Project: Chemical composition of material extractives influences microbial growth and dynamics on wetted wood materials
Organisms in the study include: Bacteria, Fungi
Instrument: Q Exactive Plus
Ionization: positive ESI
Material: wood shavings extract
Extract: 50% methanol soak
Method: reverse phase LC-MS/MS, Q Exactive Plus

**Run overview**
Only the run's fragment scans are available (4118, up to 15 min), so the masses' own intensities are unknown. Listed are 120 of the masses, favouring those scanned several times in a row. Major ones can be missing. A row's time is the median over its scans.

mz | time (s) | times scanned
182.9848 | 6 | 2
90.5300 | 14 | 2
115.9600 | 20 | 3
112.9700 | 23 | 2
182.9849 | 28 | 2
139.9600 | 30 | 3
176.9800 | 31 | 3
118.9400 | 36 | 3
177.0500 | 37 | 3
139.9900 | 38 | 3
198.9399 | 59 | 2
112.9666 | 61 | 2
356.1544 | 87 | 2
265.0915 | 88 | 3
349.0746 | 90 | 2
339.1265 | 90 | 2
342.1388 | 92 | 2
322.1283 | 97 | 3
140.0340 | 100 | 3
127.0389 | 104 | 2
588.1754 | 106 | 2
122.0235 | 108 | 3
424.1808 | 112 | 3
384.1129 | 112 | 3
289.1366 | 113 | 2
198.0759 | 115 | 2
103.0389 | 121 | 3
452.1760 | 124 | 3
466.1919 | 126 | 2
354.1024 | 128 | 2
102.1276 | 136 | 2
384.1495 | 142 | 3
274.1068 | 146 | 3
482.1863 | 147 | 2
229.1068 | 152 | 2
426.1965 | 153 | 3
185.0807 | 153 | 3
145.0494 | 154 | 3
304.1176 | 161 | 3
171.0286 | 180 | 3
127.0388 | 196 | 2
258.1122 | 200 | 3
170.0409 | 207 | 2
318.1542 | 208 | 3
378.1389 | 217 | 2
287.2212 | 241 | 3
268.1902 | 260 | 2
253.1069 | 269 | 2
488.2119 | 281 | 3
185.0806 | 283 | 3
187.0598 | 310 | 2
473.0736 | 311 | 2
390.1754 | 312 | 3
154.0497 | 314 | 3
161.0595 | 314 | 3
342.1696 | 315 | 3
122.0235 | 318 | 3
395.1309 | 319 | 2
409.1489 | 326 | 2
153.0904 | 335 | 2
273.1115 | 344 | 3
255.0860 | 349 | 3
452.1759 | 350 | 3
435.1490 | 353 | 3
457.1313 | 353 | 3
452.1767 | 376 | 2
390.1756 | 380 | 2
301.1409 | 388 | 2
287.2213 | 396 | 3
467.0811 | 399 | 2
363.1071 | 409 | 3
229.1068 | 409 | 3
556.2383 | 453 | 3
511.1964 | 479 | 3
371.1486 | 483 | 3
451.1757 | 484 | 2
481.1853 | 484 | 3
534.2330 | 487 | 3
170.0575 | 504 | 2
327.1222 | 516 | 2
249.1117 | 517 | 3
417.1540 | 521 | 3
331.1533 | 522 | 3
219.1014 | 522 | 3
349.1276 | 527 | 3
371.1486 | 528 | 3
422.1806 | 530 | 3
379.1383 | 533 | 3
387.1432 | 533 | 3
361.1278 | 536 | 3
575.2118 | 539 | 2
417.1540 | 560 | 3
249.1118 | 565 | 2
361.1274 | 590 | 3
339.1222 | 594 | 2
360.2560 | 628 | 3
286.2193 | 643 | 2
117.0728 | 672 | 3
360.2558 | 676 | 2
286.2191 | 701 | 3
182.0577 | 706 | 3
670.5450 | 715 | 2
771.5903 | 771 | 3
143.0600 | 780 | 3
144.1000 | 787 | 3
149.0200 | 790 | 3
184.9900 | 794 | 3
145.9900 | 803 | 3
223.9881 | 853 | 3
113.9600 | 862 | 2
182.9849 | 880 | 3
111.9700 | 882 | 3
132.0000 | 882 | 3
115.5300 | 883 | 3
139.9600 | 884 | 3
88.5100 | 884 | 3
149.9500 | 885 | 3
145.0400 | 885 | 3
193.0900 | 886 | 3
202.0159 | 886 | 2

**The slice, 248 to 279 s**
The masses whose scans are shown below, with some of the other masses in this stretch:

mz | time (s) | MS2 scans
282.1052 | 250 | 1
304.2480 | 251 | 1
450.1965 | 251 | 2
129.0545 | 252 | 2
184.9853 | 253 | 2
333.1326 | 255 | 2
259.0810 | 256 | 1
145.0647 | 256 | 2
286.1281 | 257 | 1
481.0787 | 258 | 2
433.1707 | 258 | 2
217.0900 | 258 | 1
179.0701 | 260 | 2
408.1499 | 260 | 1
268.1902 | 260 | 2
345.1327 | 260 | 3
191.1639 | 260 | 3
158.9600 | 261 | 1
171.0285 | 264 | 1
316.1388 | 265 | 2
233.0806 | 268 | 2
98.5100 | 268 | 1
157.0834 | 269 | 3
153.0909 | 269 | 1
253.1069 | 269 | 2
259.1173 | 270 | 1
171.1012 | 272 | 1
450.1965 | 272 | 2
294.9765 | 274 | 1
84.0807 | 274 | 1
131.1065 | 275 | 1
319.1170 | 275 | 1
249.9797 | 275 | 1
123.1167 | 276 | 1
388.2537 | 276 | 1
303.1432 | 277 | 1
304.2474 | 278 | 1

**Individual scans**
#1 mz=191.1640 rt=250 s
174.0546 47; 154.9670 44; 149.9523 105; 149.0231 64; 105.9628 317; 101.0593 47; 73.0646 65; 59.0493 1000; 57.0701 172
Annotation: C10H23O3+; most likely C10H22O3 as [M+H]+. No structure assigned. (p = 0.82). Class: Organooxygen compounds.
Peak assignments:
- 57.0701: C4H9+ (C6H14O3 lost)
- 59.0493: C3H7O+ (C7H16O2 lost)
- 73.0646: C4H9O+ (C6H14O2 lost)
- 101.0593: C5H9O2+
Candidates for C10H22O3 [M+H]+, with the chance of each:
- 18% 1-(1-butoxypropan-2-yloxy)propan-2-ol, CCCCOCC(C)OCC(C)O
- 5% 2-(2-butoxypropoxy)propan-1-ol, CCCCOC(C)COC(C)CO
- 77% not listed

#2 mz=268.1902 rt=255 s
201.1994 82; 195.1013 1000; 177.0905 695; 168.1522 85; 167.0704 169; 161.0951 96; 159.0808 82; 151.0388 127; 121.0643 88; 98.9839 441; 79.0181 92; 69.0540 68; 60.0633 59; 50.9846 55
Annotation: Composition C15H26NO3+; not identified further. Some main peaks are unassigned, so the spectrum may be mixed.

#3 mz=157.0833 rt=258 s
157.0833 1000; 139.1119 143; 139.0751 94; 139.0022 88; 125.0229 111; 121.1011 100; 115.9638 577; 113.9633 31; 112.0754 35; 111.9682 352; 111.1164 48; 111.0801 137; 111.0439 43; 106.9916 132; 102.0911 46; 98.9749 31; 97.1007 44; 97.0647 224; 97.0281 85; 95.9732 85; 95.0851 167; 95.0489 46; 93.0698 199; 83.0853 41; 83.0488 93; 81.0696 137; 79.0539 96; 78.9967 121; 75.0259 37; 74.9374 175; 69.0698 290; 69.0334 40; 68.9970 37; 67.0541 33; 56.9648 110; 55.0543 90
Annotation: Composition C6H14NaO3+; not identified further. Another ion of the same compound would help confirm this. Some main peaks are unassigned, so the spectrum may be mixed.

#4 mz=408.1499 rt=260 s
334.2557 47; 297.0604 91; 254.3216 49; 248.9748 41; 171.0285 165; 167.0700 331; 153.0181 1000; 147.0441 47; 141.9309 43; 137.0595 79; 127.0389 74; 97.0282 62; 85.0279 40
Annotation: C16H26NO11+; most likely C16H22O11 as [M+NH4]+. No structure assigned. (p = 0.96). Class: Benzene and substituted derivatives.
Peak assignments:
- 85.0279: C4H5O2+
- 97.0282: C5H5O2+
- 127.0389: C6H7O3+
- 137.0595: C8H9O2+
- 147.0441: C9H7O2+
- 153.0181: C7H5O4+
- 167.0700: C9H11O3+
- 171.0285: C7H7O5+
- 297.0604: C13H13O8+
Candidates for C16H22O11 [M+NH4]+, with the chance of each:
- 49% CC(O)COC1OC(COC(=O)c2cc(O)c(O)c(O)c2)C(O)C(O)C1O
- 7% CC(CO)OC1OC(COC(=O)c2cc(O)c(O)c(O)c2)C(O)C(O)C1O (in silico)
- 44% not listed

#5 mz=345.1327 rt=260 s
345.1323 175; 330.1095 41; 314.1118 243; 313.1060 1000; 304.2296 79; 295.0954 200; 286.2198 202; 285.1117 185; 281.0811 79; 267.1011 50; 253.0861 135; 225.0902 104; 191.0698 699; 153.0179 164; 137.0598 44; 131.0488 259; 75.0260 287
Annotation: Ion formula probably C19H21O6+. (p = 0.75).
Peak assignments:
- 131.0488: C9H7O+
- 137.0598: C8H9O2+
- 153.0179: C7H5O4+ (C12H16O2 lost)
- 191.0698: C11H11O3+ (C8H10O3 lost)
- 225.0902: C15H13O2+ (C4H8O4 lost)
- 253.0861: C16H13O3+ (C3H8O3 lost)
- 267.1011: C17H15O3+ (C2H6O3 lost)
- 281.0811: C17H13O4+
- 285.1117: C17H17O4+ (C2H4O2 lost)
- 295.0954: C18H15O4+
- 313.1060: C18H17O5+ (CH4O lost)
- 345.1323: C19H21O6+ (precursor)

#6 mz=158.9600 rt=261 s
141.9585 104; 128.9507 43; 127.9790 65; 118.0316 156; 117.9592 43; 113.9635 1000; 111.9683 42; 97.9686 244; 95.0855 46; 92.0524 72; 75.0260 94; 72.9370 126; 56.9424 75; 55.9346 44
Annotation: Reads as inorganic or metal-containing ion. (p = 0.80)

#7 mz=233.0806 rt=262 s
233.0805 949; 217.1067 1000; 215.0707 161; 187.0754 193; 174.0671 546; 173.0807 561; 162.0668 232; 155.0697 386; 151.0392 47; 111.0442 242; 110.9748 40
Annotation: Ion formula probably C13H13O4+.

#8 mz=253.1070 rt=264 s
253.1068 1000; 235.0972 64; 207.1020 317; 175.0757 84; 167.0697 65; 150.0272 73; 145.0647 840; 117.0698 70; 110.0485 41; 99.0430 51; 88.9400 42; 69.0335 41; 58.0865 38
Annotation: Composition C13H17O5+; not identified further. (p = 0.99).
Peak assignments:
- 69.0335: C4H5O+ (C9H12O4 lost)
- 99.0430: C5H7O2+ (C8H10O3 lost)
- 117.0698: C9H9+ (C4H8O5 lost)
- 145.0647: C10H9O+ (C3H8O4 lost)
- 167.0697: C9H11O3+ (C4H6O2 lost)
- 175.0757: C11H11O2+ (C2H6O3 lost)
- 207.1020: C12H15O3+ (CH2O2 lost)
- 253.1068: C13H17O5+ (precursor)

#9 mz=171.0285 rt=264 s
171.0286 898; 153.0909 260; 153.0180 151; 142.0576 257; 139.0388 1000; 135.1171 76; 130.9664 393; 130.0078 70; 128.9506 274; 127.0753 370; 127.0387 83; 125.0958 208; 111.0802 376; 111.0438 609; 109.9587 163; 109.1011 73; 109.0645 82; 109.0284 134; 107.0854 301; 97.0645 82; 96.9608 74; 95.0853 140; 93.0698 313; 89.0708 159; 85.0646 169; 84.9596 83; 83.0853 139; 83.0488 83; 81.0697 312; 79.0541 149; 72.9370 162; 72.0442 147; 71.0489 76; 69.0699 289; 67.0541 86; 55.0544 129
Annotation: C7H7O5+; most likely C7H6O5 as [M+H]+. No structure assigned. Some main peaks are unassigned, so the spectrum may be mixed.

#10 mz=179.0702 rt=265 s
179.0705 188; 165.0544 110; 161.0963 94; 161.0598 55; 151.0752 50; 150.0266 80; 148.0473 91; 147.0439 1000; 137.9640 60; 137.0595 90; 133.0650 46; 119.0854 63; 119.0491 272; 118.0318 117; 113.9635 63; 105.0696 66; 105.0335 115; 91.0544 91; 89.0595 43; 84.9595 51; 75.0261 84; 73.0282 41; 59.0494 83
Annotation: Composition C10H11O3+; not identified further. (p = 1.00).
Peak assignments:
- 59.0494: C3H7O+ (C7H4O2 lost)
- 73.0282: C3H5O2+ (C7H6O lost)
- 91.0544: C7H7+ (C3H4O3 lost)
- 105.0335: C7H5O+ (C3H6O2 lost)
- 105.0696: C8H9+ (C2H2O3 lost)
- 119.0491: C8H7O+ (C2H4O2 lost)
- 133.0650: C9H9O+ (CH2O2 lost)
- 137.0595: C8H9O2+ (C2H2O lost)
- 147.0439: C9H7O2+ (CH4O lost)
- 151.0752: C9H11O2+ (CO lost)
- 161.0598: C10H9O2+ (H2O lost)
- 165.0544: C9H9O3+ (CH2 lost)
- 179.0705: C10H11O3+ (precursor)

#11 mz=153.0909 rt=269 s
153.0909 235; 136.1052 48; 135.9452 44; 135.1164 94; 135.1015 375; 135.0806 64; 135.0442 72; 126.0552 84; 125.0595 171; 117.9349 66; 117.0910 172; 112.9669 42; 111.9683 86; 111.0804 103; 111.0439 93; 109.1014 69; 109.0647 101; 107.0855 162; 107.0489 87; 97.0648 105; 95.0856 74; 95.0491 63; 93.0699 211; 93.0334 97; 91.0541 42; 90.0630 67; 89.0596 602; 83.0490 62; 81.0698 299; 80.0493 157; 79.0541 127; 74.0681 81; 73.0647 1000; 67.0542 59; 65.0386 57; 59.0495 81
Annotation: C9H13O2+; most likely C9H12O2 as [M+H]+. No structure assigned. (p = 0.75).
Peak assignments:
- 59.0495: C3H7O+ (C6H6O lost)
- 65.0386: C5H5+ (C4H8O2 lost)
- 67.0542: C5H7+ (C4H6O2 lost)
- 73.0647: C4H9O+ (C5H4O lost)
- 79.0541: C6H7+ (C3H6O2 lost)
- 81.0698: C6H9+ (C3H4O2 lost)
- 83.0490: C5H7O+ (C4H6O lost)
- 91.0541: C7H7+ (C2H6O2 lost)
- 93.0334: C6H5O+ (C3H8O lost)
- 93.0699: C7H9+ (C2H4O2 lost)
- 95.0491: C6H7O+ (C3H6O lost)
- 95.0856: C7H11+ (C2H2O2 lost)
- 97.0648: C6H9O+ (C3H4O lost)
- 107.0489: C7H7O+ (C2H6O lost)
- 107.0855: C8H11+ (CH2O2 lost)
- 109.0647: C7H9O+ (C2H4O lost)
- 109.1014: C8H13+ (CO2 lost)
- 111.0439: C6H7O2+ (C3H6 lost)
- 111.0804: C7H11O+ (C2H2O lost)
- 125.0595: C7H9O2+ (C2H4 lost)
- 135.0806: C9H11O+ (H2O lost)
- 153.0909: C9H13O2+ (precursor)

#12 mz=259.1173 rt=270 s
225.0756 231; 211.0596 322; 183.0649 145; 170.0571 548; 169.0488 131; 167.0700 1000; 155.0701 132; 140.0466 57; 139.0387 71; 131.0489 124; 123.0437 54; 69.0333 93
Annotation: C12H19O6+; most likely C12H18O6 as [M+H]+. No structure assigned. (p = 0.93). Class: Benzene and substituted derivatives.
Peak assignments:
- 69.0333: C4H5O+ (C8H14O5 lost)
- 123.0437: C7H7O2+ (C5H12O4 lost)
- 131.0489: C9H7O+
- 139.0387: C7H7O3+ (C5H12O3 lost)
- 155.0701: C8H11O3+ (C4H8O3 lost)
- 167.0700: C9H11O3+ (C3H8O3 lost)
- 169.0488: C8H9O4+ (C4H10O2 lost)
- 170.0571: C8H10O4+•
- 183.0649: C9H11O4+ (C3H8O2 lost)
- 211.0596: C10H11O5+
- 225.0756: C11H13O5+

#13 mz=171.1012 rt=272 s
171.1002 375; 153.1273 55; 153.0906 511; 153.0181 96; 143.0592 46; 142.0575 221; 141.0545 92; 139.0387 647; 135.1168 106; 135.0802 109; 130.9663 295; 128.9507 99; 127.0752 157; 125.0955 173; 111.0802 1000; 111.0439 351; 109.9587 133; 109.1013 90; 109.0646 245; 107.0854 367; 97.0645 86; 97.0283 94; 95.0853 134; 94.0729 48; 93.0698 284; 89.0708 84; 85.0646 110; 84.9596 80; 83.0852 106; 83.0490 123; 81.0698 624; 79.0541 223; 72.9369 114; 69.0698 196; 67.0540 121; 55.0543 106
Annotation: C9H15O3+; most likely C9H14O3 as [M+H]+. No structure assigned. (p = 0.92).
Peak assignments:
- 55.0543: C4H7+ (C5H8O3 lost)
- 67.0540: C5H7+ (C4H8O3 lost)
- 69.0698: C5H9+ (C4H6O3 lost)
- 79.0541: C6H7+ (C3H8O3 lost)
- 81.0698: C6H9+ (C3H6O3 lost)
- 83.0490: C5H7O+ (C4H8O2 lost)
- 83.0852: C6H11+ (C3H4O3 lost)
- 85.0646: C5H9O+ (C4H6O2 lost)
- 93.0698: C7H9+ (C2H6O3 lost)
- 95.0853: C7H11+ (C2H4O3 lost)
- 97.0283: C5H5O2+ (C4H10O lost)
- 97.0645: C6H9O+ (C3H6O2 lost)
- 107.0854: C8H11+ (CH2O2 + H2O lost)
- 109.0646: C7H9O+ (C2H6O2 lost)
- 109.1013: C8H13+ (CH2O3 lost)
- 111.0439: C6H7O2+ (C3H8O lost)
- 111.0802: C7H11O+ (C2H4O2 lost)
- 125.0955: C8H13O+ (CH2O2 lost)
- 127.0752: C7H11O2+ (C2H4O lost)
- 135.0802: C9H11O+ (2 H2O lost)
- 141.0545: C7H9O3+ (C2H6 lost)
- 153.0906: C9H13O2+ (H2O lost)
- 171.1002: C9H15O3+ (precursor)

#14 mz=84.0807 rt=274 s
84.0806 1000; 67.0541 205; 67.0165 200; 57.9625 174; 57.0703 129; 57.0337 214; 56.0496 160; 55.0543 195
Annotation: Composition C5H10N+; not identified further. (p = 1.00).
Peak assignments:
- 55.0543: C4H7+ (CH3N lost)
- 56.0496: C3H6N+ (C2H4 lost)
- 57.0703: C4H9+ (HCN lost)
- 67.0541: C5H7+ (NH3 lost)
- 84.0806: C5H10N+ (precursor)

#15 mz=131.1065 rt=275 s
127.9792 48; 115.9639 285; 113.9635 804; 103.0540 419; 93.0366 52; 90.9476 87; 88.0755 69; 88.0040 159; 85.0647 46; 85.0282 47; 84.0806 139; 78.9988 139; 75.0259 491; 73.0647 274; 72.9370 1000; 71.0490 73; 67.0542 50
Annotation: By mass alone: 88.0755 C4H10NO+, 84.0806 C5H10N+, 73.0647 C4H9O+, 71.0490 C4H7O+.

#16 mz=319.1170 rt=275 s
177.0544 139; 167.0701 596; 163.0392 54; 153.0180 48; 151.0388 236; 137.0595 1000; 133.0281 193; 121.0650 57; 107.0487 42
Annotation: C17H19O6+; most likely C17H18O6 as [M+H]+. No structure assigned. (p = 0.97). Class: Stilbenes.
Peak assignments:
- 107.0487: C7H7O+
- 121.0650: C8H9O+ (C9H10O5 lost)
- 133.0281: C8H5O2+ (C9H14O4 lost)
- 137.0595: C8H9O2+ (C9H10O4 lost)
- 151.0388: C8H7O3+ (C9H12O3 lost)
- 153.0180: C7H5O4+ (C10H14O2 lost)
- 163.0392: C9H7O3+ (C8H12O3 lost)
- 167.0701: C9H11O3+ (C8H8O3 lost)
- 177.0544: C10H9O3+ (C7H10O3 lost)

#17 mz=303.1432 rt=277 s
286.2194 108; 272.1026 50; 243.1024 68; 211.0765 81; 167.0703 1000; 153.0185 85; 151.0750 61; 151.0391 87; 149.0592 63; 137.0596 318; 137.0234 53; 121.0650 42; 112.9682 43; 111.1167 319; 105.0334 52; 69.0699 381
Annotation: Formula candidates: C14H23O7+, score 0.86. Top candidate: [M+H]+ of C14H22O7. If C14H23O7+: fragments: 167.0703 C9H11O3+, 153.0185 C7H5O4+, 151.0750 C9H11O2+, 151.0391 C8H7O3+, 149.0592 C9H9O2+, 137.0596 C8H9O2+, 137.0234 C7H5O3+, 121.0650 C8H9O+, 111.1167 C8H15+, 105.0334 C7H5O+, 69.0699 C5H9+.

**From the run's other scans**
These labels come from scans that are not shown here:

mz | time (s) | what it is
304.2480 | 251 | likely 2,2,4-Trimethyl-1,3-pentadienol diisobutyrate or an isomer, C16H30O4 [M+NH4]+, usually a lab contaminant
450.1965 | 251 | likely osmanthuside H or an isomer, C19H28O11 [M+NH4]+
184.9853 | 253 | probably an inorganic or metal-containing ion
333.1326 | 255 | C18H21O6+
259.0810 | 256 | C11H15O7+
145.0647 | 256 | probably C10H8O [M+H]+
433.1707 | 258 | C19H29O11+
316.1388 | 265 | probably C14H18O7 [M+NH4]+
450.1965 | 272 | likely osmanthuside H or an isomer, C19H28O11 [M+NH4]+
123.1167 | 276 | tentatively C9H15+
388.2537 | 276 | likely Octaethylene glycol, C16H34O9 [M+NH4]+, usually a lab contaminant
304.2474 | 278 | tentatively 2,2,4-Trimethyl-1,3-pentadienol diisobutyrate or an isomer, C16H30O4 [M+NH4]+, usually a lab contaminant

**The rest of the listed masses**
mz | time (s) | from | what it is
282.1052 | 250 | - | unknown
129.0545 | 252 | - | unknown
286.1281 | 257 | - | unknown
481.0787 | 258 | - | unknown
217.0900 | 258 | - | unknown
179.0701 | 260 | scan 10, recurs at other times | C10H11O3+ (perhaps background, or a peak's tail)
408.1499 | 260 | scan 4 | probably C16H22O11 [M+NH4]+
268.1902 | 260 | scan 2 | probably C15H26NO3+ (the spectrum may be mixed)
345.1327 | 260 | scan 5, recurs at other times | tentatively C19H21O6+ (perhaps background, or a peak's tail)
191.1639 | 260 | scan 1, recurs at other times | probably C10H22O3 [M+H]+ (perhaps background, or a peak's tail)
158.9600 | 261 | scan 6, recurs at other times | probably an inorganic or metal-containing ion (perhaps background, or a peak's tail)
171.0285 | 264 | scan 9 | probably C7H6O5 [M+H]+ (the spectrum may be mixed)
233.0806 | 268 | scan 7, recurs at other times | tentatively C13H13O4+ (perhaps background, or a peak's tail)
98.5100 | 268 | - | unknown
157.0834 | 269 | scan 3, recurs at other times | probably C6H14NaO3+ (the spectrum may be mixed) (perhaps background, or a peak's tail)
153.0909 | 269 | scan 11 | probably C9H12O2 [M+H]+
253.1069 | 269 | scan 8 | C13H17O5+
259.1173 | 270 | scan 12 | probably C12H18O6 [M+H]+
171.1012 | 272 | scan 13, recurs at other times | probably C9H14O3 [M+H]+ (perhaps background, or a peak's tail)
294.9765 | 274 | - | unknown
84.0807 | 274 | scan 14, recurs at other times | C5H10N+ (perhaps background, or a peak's tail)
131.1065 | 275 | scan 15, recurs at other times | unknown (perhaps background, or a peak's tail)
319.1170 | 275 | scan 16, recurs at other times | probably C17H18O6 [M+H]+ (perhaps background, or a peak's tail)
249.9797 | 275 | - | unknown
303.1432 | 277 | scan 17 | unknown